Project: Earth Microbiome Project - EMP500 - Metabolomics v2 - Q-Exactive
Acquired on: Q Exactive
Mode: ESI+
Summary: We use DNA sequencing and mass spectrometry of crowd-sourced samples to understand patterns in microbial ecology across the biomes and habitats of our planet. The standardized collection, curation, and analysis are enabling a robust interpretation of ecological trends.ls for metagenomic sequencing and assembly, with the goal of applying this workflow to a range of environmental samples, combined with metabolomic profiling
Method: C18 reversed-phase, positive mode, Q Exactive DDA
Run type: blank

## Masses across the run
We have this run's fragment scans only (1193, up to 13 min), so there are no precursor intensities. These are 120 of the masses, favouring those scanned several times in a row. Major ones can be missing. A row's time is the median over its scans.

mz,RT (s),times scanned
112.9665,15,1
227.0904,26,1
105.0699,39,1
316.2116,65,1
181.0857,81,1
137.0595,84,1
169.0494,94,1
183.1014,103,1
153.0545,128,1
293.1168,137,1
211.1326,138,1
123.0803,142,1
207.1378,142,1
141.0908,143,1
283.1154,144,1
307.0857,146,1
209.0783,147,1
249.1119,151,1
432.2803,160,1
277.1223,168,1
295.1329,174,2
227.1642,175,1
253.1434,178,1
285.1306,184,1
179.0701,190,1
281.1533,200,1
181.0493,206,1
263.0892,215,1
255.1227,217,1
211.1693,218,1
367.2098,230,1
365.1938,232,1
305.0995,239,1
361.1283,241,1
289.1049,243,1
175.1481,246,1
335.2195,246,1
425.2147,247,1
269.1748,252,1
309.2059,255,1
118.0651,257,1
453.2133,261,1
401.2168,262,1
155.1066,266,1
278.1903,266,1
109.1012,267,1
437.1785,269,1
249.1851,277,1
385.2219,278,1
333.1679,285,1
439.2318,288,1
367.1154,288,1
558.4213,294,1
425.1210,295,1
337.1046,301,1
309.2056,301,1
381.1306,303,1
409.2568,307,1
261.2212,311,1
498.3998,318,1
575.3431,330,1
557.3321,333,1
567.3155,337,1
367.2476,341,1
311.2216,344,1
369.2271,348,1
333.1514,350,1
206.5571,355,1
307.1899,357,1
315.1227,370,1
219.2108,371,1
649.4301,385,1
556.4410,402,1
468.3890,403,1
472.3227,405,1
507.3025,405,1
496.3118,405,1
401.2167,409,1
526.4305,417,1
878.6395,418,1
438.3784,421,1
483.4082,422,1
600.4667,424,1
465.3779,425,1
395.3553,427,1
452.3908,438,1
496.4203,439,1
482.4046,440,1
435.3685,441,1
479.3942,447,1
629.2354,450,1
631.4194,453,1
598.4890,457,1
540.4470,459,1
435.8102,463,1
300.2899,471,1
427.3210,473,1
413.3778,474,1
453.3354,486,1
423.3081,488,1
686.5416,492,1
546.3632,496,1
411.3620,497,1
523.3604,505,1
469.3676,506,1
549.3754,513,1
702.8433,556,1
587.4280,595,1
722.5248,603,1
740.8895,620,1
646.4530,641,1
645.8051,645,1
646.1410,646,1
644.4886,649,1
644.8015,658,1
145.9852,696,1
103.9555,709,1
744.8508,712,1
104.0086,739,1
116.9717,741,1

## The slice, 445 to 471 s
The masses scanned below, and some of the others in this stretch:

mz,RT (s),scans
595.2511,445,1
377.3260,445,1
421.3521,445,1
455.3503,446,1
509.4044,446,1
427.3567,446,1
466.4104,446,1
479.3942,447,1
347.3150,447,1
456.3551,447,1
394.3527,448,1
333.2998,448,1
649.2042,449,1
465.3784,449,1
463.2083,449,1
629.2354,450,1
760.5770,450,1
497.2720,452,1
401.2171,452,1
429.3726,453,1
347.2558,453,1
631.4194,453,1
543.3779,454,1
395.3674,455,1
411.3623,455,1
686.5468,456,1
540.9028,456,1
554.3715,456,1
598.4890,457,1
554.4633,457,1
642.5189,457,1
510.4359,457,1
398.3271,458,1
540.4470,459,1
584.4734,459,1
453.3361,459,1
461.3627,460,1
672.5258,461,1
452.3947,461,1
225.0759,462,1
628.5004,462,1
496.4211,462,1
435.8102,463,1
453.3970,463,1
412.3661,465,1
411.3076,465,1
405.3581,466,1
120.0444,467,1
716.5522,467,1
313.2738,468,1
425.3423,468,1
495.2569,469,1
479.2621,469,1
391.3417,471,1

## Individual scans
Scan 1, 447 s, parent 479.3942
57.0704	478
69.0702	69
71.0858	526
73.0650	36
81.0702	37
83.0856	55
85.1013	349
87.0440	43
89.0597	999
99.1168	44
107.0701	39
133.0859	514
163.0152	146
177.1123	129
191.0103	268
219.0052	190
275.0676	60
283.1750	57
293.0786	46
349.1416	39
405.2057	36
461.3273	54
[M+H]+ of C26H54O7; a weak lead is 3,6,9,12,15,18-Hexaoxadotriacontan-1-ol, CCCCCCCCCCCCCCOCCOCCOCCOCCOCCOCCO or something close to it. Class: Organooxygen compounds.
Fragment ions:
  283.1750 = C12H27O7+
  99.1168 = C7H15+
  87.0440 = C4H7O2+
  85.1013 = C6H13+
  83.0856 = C6H11+
  71.0858 = C5H11+
  69.0702 = C5H9+
  57.0704 = C4H9+

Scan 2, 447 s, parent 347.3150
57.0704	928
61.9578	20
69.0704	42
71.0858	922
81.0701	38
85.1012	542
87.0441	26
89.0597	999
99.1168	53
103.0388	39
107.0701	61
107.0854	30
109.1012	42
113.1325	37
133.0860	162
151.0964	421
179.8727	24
[M+H]+ of C20H42O4; probably 2-[2-(2-tetradecoxyethoxy)ethoxy]ethanol, CCCCCCCCCCCCCCOCCOCCOCCO or a near isomer.
Fragment ions:
  151.0964 = C6H15O4+
  109.1012 = C8H13+
  107.0701 = C4H11O3+
  99.1168 = C7H15+
  85.1012 = C6H13+
  71.0858 = C5H11+
  69.0704 = C5H9+
  57.0704 = C4H9+

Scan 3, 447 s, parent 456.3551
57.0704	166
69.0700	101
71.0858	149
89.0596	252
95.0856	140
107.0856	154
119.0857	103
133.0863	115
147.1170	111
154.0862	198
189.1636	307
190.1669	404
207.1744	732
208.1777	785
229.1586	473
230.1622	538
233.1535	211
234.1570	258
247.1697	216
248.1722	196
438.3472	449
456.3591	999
Ion formula C30H47O3+; adduct and structure open. What was isolated is the M+1 isotope of that ion.

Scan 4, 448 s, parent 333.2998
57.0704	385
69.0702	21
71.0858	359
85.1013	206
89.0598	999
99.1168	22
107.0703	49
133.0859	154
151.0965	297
[M+H]+ of C19H40O4; a weak lead is 2-[2-(2-tridecoxyethoxy)ethoxy]ethanol, CCCCCCCCCCCCCOCCOCCOCCO or something close to it. Class: Organooxygen compounds.
Fragment ions:
  151.0965 = C6H15O4+
  107.0703 = C4H11O3+
  85.1013 = C6H13+
  71.0858 = C5H11+
  57.0704 = C4H9+

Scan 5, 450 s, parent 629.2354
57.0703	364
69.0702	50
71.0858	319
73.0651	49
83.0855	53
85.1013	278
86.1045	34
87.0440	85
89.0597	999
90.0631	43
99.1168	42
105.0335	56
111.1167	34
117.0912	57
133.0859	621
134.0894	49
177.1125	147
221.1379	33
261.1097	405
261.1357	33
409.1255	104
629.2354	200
C34H38NaO10+; most likely C34H38O10 as [M+Na]+. No structure assigned. A better scan would help confirm this.
Fragment ions:
  629.2354 = C34H38NaO10+ precursor
  409.1255 = C21H22NaO7+
  261.1097 = C13H18NaO4+
  117.0912 = C6H13O2+
  105.0335 = C7H5O+
  99.1168 = C7H15+
  87.0440 = C4H7O2+
  85.1013 = C6H13+
  83.0855 = C6H11+
  73.0651 = C4H9O+
  71.0858 = C5H11+
  69.0702 = C5H9+
  57.0703 = C4H9+

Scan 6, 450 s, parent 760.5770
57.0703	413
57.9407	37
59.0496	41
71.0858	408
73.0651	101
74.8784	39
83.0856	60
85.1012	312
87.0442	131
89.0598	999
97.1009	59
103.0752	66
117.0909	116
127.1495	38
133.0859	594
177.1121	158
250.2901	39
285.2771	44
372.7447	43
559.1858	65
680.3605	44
[M+NH4]+ of C38H78O13; a weak lead is CCCCCCCCCCCCCCOCCOCCOCCOCCOCCOCCOCCOCCOCCOCCOCCOCCO or something close to it. Class: Organooxygen compounds.
Fragment ions:
  177.1121 = C8H17O4+
  133.0859 = C6H13O3+
  117.0909 = C6H13O2+
  103.0752 = C5H11O2+
  97.1009 = C7H13+
  89.0598 = C4H9O2+
  87.0442 = C4H7O2+
  85.1012 = C6H13+
  83.0856 = C6H11+
  73.0651 = C4H9O+
  71.0858 = C5H11+
  59.0496 = C3H7O+
  57.0703 = C4H9+

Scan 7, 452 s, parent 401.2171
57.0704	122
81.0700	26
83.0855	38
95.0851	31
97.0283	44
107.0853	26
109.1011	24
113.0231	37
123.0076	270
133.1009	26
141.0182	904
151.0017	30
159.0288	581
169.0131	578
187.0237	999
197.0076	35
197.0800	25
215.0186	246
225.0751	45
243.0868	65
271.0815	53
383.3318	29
C20H33O8+; most likely C20H32O8 as [M+H]+. No structure assigned. Class: Carboxylic acids and derivatives.
Fragment ions:
  271.0815 = C12H15O7+
  243.0868 = C11H15O6+
  225.0751 = C11H13O5+
  215.0186 = C8H7O7+
  187.0237 = C7H7O6+
  169.0131 = C7H5O5+
  159.0288 = C6H7O5+
  141.0182 = C6H5O4+
  97.0283 = C5H5O2+
  57.0704 = C4H9+

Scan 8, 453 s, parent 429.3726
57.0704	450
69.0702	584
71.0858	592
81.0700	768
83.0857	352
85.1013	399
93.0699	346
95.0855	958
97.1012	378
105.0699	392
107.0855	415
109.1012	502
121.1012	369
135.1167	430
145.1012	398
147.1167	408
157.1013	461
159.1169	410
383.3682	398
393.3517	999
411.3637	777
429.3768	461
C29H49O2+; most likely C29H48O2 as [M+H]+. No structure assigned.
Structure candidates for C29H48O2 [M+H]+, most likely first:
  CCC(CCC(C)C1CCC2C3C(C=O)=C4CC(O)CCC4(C)C3CCC12C)C(C)C: 0.08
  CCC(CCC(C)C1CCC2C3C(=O)C=C4CC(O)CCC4(C)C3CCC12C)C(C)C: 0.07
  none of these: 0.85
Fragment ions:
  429.3768 = C29H49O2+ precursor
  393.3517 = C29H45+ (2 H2O lost)
  383.3682 = C28H47+ (CH2O2 lost)
  159.1169 = C12H15+
  157.1013 = C12H13+
  147.1167 = C11H15+
  145.1012 = C11H13+
  135.1167 = C10H15+
  121.1012 = C9H13+
  109.1012 = C8H13+
  107.0855 = C8H11+
  105.0699 = C8H9+
  97.1012 = C7H13+
  95.0855 = C7H11+
  93.0699 = C7H9+
  85.1013 = C6H13+
  83.0857 = C6H11+
  81.0700 = C6H9+
  71.0858 = C5H11+
  69.0702 = C5H9+
  57.0704 = C4H9+

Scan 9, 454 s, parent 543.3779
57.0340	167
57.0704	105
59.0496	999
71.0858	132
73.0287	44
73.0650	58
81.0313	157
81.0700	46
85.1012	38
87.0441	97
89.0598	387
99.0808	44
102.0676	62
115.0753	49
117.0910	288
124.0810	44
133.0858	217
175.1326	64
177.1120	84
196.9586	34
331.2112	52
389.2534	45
By mass alone: 133.0858 C6H13O3+, 117.0910 C6H13O2+, 89.0598 C4H9O2+, 87.0441 C4H7O2+, 73.0650 C4H9O+, 71.0858 C5H11+, 59.0496 C3H7O+, 57.0704 C4H9+, 57.0340 C3H5O+. Often a marker: 133.0858 (polyethylene glycol unit), 89.0598 (polyethylene glycol unit); isomers are possible. Candidate ion formulas, none certain: C28H57NaO6P+, score 0.19.

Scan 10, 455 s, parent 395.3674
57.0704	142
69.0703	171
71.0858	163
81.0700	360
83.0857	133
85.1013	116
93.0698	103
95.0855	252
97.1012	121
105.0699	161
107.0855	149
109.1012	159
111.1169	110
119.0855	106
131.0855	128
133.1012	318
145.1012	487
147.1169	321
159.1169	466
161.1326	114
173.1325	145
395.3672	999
C29H47+; most likely C29H50O2 as [M+H-2H2O]+. No structure assigned.
Fragment ions:
  395.3672 = C29H47+ precursor
  173.1325 = C13H17+
  161.1326 = C12H17+
  159.1169 = C12H15+
  147.1169 = C11H15+
  145.1012 = C11H13+
  133.1012 = C10H13+
  131.0855 = C10H11+
  119.0855 = C9H11+
  111.1169 = C8H15+
  109.1012 = C8H13+
  107.0855 = C8H11+
  105.0699 = C8H9+
  97.1012 = C7H13+
  95.0855 = C7H11+
  93.0698 = C7H9+
  85.1013 = C6H13+
  83.0857 = C6H11+
  81.0700 = C6H9+
  71.0858 = C5H11+
  69.0703 = C5H9+
  57.0704 = C4H9+

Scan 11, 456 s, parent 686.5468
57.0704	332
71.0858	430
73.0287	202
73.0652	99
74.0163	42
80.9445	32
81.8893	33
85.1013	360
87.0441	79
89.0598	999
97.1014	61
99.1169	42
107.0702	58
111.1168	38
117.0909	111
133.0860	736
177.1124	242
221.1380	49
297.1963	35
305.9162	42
By mass alone: 133.0860 C6H13O3+, 117.0909 C6H13O2+, 107.0702 C4H11O3+, 97.1014 C7H13+, 89.0598 C4H9O2+, 87.0441 C4H7O2+, 85.1013 C6H13+, 73.0652 C4H9O+, 73.0287 C3H5O2+, 71.0858 C5H11+, 57.0704 C4H9+. Often a marker: 133.0860 (polyethylene glycol unit), 89.0598 (polyethylene glycol unit); isomers are possible.

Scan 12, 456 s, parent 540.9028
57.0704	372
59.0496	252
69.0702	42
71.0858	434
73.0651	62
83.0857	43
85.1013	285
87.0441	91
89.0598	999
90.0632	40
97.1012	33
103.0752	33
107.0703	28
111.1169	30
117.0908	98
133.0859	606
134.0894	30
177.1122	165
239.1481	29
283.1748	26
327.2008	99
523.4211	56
By mass alone: 133.0859 C6H13O3+, 117.0908 C6H13O2+, 89.0598 C4H9O2+, 87.0441 C4H7O2+, 85.1013 C6H13+, 73.0651 C4H9O+, 71.0858 C5H11+, 59.0496 C3H7O+, 57.0704 C4H9+. Often a marker: 133.0859 (polyethylene glycol unit), 89.0598 (polyethylene glycol unit); isomers are possible.

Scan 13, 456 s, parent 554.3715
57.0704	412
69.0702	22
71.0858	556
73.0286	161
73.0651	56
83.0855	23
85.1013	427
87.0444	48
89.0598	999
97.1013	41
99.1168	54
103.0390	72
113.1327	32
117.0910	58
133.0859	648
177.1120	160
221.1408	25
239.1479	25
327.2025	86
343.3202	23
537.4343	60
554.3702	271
By mass alone: 133.0859 C6H13O3+, 117.0910 C6H13O2+, 103.0390 C4H7O3+, 99.1168 C7H15+, 89.0598 C4H9O2+, 85.1013 C6H13+, 73.0651 C4H9O+, 73.0286 C3H5O2+, 71.0858 C5H11+, 57.0704 C4H9+. Often a marker: 133.0859 (polyethylene glycol unit), 89.0598 (polyethylene glycol unit); isomers are possible. Candidate ion formulas, none certain: C27H56NO8S+, score 0.13.

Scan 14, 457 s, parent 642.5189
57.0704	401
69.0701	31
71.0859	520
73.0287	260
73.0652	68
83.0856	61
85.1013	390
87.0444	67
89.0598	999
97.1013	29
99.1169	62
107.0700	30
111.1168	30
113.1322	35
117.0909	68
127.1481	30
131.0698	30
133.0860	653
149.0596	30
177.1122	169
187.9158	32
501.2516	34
By mass alone: 133.0860 C6H13O3+, 117.0909 C6H13O2+, 99.1169 C7H15+, 89.0598 C4H9O2+, 87.0444 C4H7O2+, 85.1013 C6H13+, 83.0856 C6H11+, 73.0652 C4H9O+, 73.0287 C3H5O2+, 71.0859 C5H11+, 57.0704 C4H9+. Often a marker: 133.0860 (polyethylene glycol unit), 89.0598 (polyethylene glycol unit); isomers are possible.

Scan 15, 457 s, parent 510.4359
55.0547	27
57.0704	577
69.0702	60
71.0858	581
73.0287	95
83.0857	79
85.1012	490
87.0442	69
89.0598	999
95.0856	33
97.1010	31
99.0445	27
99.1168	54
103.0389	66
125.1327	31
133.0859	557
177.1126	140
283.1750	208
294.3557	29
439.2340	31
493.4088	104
[M+NH4]+ of C27H56O7; a weak lead is CCCCCCCCCCCCCCCOCCOCCOCCOCCOCCOCCO or something close to it. Class: Organooxygen compounds.
Structure candidates for C27H56O7 [M+NH4]+, most likely first:
  CCCCCCCCCCCCCCCOCCOCCOCCOCCOCCOCCO: 0.36
  CCCCCCCCCCCCOCCOCCOCCOCCOCCOCCOC(C)C: 0.05
  none of these: 0.59
Fragment ions:
  493.4088 = C27H57O7+ (NH3 lost)
  283.1750 = C12H27O7+
  103.0389 = C4H7O3+
  99.1168 = C7H15+
  87.0442 = C4H7O2+
  85.1012 = C6H13+
  83.0857 = C6H11+
  73.0287 = C3H5O2+
  71.0858 = C5H11+
  69.0702 = C5H9+
  57.0704 = C4H9+

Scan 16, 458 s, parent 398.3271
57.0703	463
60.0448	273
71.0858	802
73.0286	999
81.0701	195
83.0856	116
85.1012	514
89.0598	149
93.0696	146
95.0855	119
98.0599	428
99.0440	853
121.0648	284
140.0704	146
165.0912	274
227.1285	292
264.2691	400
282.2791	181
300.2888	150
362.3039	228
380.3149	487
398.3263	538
Tentative composition C23H44NO4+.
Fragment ions:
  398.3263 = C23H44NO4+ precursor
  380.3149 = C23H42NO3+ (H2O lost)
  300.2888 = C18H38NO2+ (C5H6O2 lost)
  282.2791 = C18H36NO+
  264.2691 = C18H34N+
  227.1285 = C12H19O4+
  165.0912 = C10H13O2+
  140.0704 = C7H10NO2+
  121.0648 = C8H9O+
  99.0440 = C5H7O2+
  98.0599 = C5H8NO+
  95.0855 = C7H11+
  93.0696 = C7H9+
  85.1012 = C6H13+
  83.0856 = C6H11+
  81.0701 = C6H9+
  73.0286 = C3H5O2+
  71.0858 = C5H11+
  60.0448 = C2H6NO+
  57.0703 = C4H9+

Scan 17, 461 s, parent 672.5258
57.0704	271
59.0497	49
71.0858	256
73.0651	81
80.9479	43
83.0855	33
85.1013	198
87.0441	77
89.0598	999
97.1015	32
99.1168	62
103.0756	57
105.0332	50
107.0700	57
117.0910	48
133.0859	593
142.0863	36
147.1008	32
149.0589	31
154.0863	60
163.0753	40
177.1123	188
[M+NH4]+ of C34H70O11; a weak lead is CCCCCCCCCCCCCCOCCOCCOCCOCCOCCOCCOCCOCCOCCOCCO or something close to it.
Fragment ions:
  177.1123 = C8H17O4+
  154.0863 = C8H12NO2+
  133.0859 = C6H13O3+
  117.0910 = C6H13O2+
  107.0700 = C4H11O3+
  105.0332 = C7H5O+
  103.0756 = C5H11O2+
  99.1168 = C7H15+
  89.0598 = C4H9O2+
  87.0441 = C4H7O2+
  85.1013 = C6H13+
  73.0651 = C4H9O+
  71.0858 = C5H11+
  59.0497 = C3H7O+
  57.0704 = C4H9+

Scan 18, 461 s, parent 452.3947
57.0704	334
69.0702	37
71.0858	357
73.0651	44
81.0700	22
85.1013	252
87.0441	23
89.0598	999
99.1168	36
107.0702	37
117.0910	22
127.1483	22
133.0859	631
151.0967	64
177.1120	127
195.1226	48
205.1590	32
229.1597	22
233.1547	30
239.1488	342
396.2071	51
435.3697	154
[M+NH4]+ of C24H50O6; probably CCCCCCCCCCCCCCOCCOCCOCCOCCOCCO or a near isomer. Class: Organooxygen compounds.
Fragment ions:
  239.1488 = C10H23O6+
  195.1226 = C8H19O5+
  151.0967 = C6H15O4+
  85.1013 = C6H13+
  73.0651 = C4H9O+
  71.0858 = C5H11+
  57.0704 = C4H9+

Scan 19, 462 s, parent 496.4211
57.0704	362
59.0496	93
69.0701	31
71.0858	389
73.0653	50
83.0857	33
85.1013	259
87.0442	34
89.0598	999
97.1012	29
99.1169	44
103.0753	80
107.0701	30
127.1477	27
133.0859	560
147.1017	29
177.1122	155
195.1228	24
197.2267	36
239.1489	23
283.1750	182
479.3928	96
[M+NH4]+ of C26H54O7; a weak lead is 3,6,9,12,15,18-Hexaoxadotriacontan-1-ol, CCCCCCCCCCCCCCOCCOCCOCCOCCOCCOCCO or something close to it. Class: Organooxygen compounds.
Fragment ions:
  479.3928 = C26H55O7+ (NH3 lost)
  283.1750 = C12H27O7+
  103.0753 = C5H11O2+
  99.1169 = C7H15+
  85.1013 = C6H13+
  73.0653 = C4H9O+
  71.0858 = C5H11+
  59.0496 = C3H7O+
  57.0704 = C4H9+

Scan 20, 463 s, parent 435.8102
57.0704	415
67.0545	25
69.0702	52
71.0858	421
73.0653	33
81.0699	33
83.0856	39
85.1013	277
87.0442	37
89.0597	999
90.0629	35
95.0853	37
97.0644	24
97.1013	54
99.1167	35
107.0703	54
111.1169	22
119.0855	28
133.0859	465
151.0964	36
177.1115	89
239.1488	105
By mass alone: 133.0859 C6H13O3+, 107.0703 C4H11O3+, 97.1013 C7H13+, 89.0597 C4H9O2+, 85.1013 C6H13+, 71.0858 C5H11+, 69.0702 C5H9+, 57.0704 C4H9+. Often a marker: 133.0859 (polyethylene glycol unit), 89.0597 (polyethylene glycol unit); isomers are possible.

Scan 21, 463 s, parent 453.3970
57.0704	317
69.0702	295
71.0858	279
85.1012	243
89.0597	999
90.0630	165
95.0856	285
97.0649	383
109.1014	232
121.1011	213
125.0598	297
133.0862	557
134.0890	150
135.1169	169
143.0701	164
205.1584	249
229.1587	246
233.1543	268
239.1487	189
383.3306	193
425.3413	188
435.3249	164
C24H54NO6+; most likely C24H50O6 as [M+NH4]+. No structure assigned. What was isolated is the M+1 isotope of that ion.

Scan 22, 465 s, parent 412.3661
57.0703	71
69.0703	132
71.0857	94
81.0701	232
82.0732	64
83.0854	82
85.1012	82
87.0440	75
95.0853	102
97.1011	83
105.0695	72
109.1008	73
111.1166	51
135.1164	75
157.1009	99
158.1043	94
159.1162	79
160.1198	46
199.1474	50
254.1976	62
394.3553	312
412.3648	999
Ion formula C29H47O+; adduct and structure open. Class: Steroids and steroid derivatives. What was isolated is the M+1 isotope of that ion.

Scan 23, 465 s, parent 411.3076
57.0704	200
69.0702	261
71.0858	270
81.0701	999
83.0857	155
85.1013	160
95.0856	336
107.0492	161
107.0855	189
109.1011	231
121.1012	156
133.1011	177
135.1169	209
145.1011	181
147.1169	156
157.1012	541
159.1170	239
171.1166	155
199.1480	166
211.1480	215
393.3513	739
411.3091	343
By mass alone: 171.1166 C13H15+, 159.1170 C12H15+, 157.1012 C12H13+, 147.1169 C11H15+, 145.1011 C11H13+, 135.1169 C10H15+, 133.1011 C10H13+, 121.1012 C9H13+, 109.1011 C8H13+, 107.0855 C8H11+, 107.0492 C7H7O+, 95.0856 C7H11+, 85.1013 C6H13+, 83.0857 C6H11+, 81.0701 C6H9+, 71.0858 C5H11+, 69.0702 C5H9+, 57.0704 C4H9+.

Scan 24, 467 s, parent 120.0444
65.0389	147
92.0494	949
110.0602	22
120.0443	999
[M+H-H2O]+ of C7H7NO2; best candidate, uncertain: 2-Aminobenzoic acid, Nc1ccccc1C(=O)O.
Structure candidates for C7H7NO2 [M+H-H2O]+, most likely first:
  2-Aminobenzoic acid, Nc1ccccc1C(=O)O: 0.64
  none of these: 0.36
Fragment ions:
  120.0443 = C7H6NO+ precursor
  92.0494 = C6H6N+ (CO lost)
  65.0389 = C5H5+ (C2HNO lost)

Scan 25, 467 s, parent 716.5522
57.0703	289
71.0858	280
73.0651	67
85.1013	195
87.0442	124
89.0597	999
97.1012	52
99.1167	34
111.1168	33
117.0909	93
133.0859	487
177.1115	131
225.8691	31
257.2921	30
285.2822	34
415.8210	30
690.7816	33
[M+NH4]+ of C36H74O12; a weak lead is CCCCCCCCCCCCCCOCCOCCOCCOCCOCCOCCOCCOCCOCCOCCOCCO or something close to it. Class: Organooxygen compounds.
Fragment ions:
  177.1115 = C8H17O4+
  133.0859 = C6H13O3+
  117.0909 = C6H13O2+
  97.1012 = C7H13+
  89.0597 = C4H9O2+
  87.0442 = C4H7O2+
  85.1013 = C6H13+
  73.0651 = C4H9O+
  71.0858 = C5H11+
  57.0703 = C4H9+

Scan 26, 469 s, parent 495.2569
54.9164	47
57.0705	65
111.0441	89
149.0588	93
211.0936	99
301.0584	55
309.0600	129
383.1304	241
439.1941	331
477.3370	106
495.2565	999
C24H40NaO9+; most likely C24H40O9 as [M+Na]+. No structure assigned. Another ion of the same compound would help confirm this.
Fragment ions:
  495.2565 = C24H40NaO9+ precursor
  439.1941 = C20H32NaO9+ (C4H8 lost)
  383.1304 = C16H24NaO9+
  211.0936 = C9H16NaO4+
  149.0588 = C9H9O2+
  111.0441 = C6H7O2+
  57.0705 = C4H9+

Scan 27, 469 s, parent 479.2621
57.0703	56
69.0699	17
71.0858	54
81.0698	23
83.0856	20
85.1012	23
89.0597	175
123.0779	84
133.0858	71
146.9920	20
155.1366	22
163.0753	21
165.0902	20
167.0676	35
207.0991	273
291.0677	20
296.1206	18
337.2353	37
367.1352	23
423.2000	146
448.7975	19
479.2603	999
[M+Na]+ of C24H40O8; best candidate, uncertain: CC(C)(C)OC(=O)CCOCCOCCOCCOCCOCCOCc1ccccc1. A better scan would help confirm this.
Structure candidates for C24H40O8 [M+Na]+, most likely first:
  CC(C)(C)OC(=O)CCOCCOCCOCCOCCOCCOCc1ccccc1: 0.53
  none of these: 0.47
Fragment ions:
  479.2603 = C24H40NaO8+ precursor
  423.2000 = C20H32NaO8+ (C4H8 lost)
  367.1352 = C16H24NaO8+
  337.2353 = C18H34NaO4+
  207.0991 = C10H16NaO3+
  167.0676 = C7H12NaO3+
  165.0902 = C10H13O2+
  163.0753 = C10H11O2+
  146.9920 = C4H3O6+
  133.0858 = C6H13O3+
  123.0779 = C6H12NaO+
  89.0597 = C4H9O2+
  85.1012 = C6H13+
  83.0856 = C6H11+
  81.0698 = C6H9+
  71.0858 = C5H11+
  69.0699 = C5H9+
  57.0703 = C4H9+

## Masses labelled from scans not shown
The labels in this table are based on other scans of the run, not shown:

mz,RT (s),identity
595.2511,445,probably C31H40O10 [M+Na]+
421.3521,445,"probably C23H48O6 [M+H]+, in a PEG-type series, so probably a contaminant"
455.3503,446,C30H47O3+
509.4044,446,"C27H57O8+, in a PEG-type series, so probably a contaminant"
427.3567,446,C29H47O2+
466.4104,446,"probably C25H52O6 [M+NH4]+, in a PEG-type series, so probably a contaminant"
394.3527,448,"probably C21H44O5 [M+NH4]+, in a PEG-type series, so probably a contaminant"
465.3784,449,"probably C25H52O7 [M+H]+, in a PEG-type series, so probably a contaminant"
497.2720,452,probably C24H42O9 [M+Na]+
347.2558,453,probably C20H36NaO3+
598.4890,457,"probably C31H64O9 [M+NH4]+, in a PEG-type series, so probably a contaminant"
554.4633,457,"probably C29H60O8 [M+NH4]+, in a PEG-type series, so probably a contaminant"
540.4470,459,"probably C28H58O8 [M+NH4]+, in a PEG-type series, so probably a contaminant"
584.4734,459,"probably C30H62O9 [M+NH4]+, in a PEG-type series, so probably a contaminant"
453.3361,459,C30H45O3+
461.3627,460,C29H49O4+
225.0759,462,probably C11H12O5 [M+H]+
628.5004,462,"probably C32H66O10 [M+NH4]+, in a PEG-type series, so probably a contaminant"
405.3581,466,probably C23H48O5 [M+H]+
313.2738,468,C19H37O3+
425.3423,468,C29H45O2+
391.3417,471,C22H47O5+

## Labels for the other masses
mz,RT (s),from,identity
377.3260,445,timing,"probably [M+H]+ of the molecule that gives 394.3527 (C21H44O5), in a PEG-type series, so probably a contaminant"
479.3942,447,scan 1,"tentatively 3,6,9,12,15,18-Hexaoxadotriacontan-1-ol or an isomer, C26H54O7 [M+H]+, usually a lab contaminant"
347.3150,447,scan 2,"likely 2-[2-(2-tetradecoxyethoxy)ethoxy]ethanol or an isomer, C20H42O4 [M+H]+, usually a lab contaminant"
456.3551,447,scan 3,perhaps an isotope peak of C30H47O3+
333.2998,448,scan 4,"tentatively 2-[2-(2-tridecoxyethoxy)ethoxy]ethanol or an isomer, C19H40O4 [M+H]+, usually a lab contaminant"
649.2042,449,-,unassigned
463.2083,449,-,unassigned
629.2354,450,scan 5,probably C34H38O10 [M+Na]+
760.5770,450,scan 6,"tentatively CCCCCCCCCCCCCCOCCOCCOCCOCCOCCOCCOCCOCCOCCOCCOCCOCCO or an isomer, C38H78O13 [M+NH4]+, usually a lab contaminant"
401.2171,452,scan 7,probably C20H32O8 [M+H]+
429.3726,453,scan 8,probably C29H48O2 [M+H]+
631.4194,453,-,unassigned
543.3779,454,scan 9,unassigned
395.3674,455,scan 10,probably C29H50O2 [M+H-2H2O]+
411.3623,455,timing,probably [M+H-H2O]+ of the molecule that gives 429.3726 (C29H48O2)
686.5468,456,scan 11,unassigned
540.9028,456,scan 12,unassigned
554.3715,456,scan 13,unassigned
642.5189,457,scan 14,unassigned
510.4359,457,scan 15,"tentatively CCCCCCCCCCCCCCCOCCOCCOCCOCCOCCOCCO or an isomer, C27H56O7 [M+NH4]+, usually a lab contaminant"
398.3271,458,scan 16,tentatively C23H44NO4+
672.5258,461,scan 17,"tentatively CCCCCCCCCCCCCCOCCOCCOCCOCCOCCOCCOCCOCCOCCOCCO or an isomer, C34H70O11 [M+NH4]+, usually a lab contaminant"
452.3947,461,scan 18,"likely CCCCCCCCCCCCCCOCCOCCOCCOCCOCCO or an isomer, C24H50O6 [M+NH4]+, usually a lab contaminant"
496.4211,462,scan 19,"tentatively 3,6,9,12,15,18-Hexaoxadotriacontan-1-ol or an isomer, C26H54O7 [M+NH4]+, usually a lab contaminant"
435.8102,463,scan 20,unassigned
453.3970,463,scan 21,perhaps an isotope peak of C24H54NO6+
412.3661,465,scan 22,perhaps an isotope peak of C29H47O+
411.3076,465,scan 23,unassigned
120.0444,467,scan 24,"tentatively 2-Aminobenzoic acid, C7H7NO2 [M+H-H2O]+"
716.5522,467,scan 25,"tentatively CCCCCCCCCCCCCCOCCOCCOCCOCCOCCOCCOCCOCCOCCOCCOCCO or an isomer, C36H74O12 [M+NH4]+, usually a lab contaminant"
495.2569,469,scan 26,probably C24H40O9 [M+Na]+
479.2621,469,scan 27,"tentatively CC(C)(C)OC(=O)CCOCCOCCOCCOCCOCCOCc1ccccc1, C24H40O8 [M+Na]+, usually a lab contaminant"

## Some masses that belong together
- At 448 s, 2 masses probably come from one molecule, C21H44O5, in a PEG-type series, so probably a contaminant: 394.3527 [M+NH4]+ and 377.3260 [M+H]+.
- At 453 s, 2 masses probably come from one molecule, C29H48O2: 429.3726 [M+H]+ and 411.3623 [M+H-H2O]+.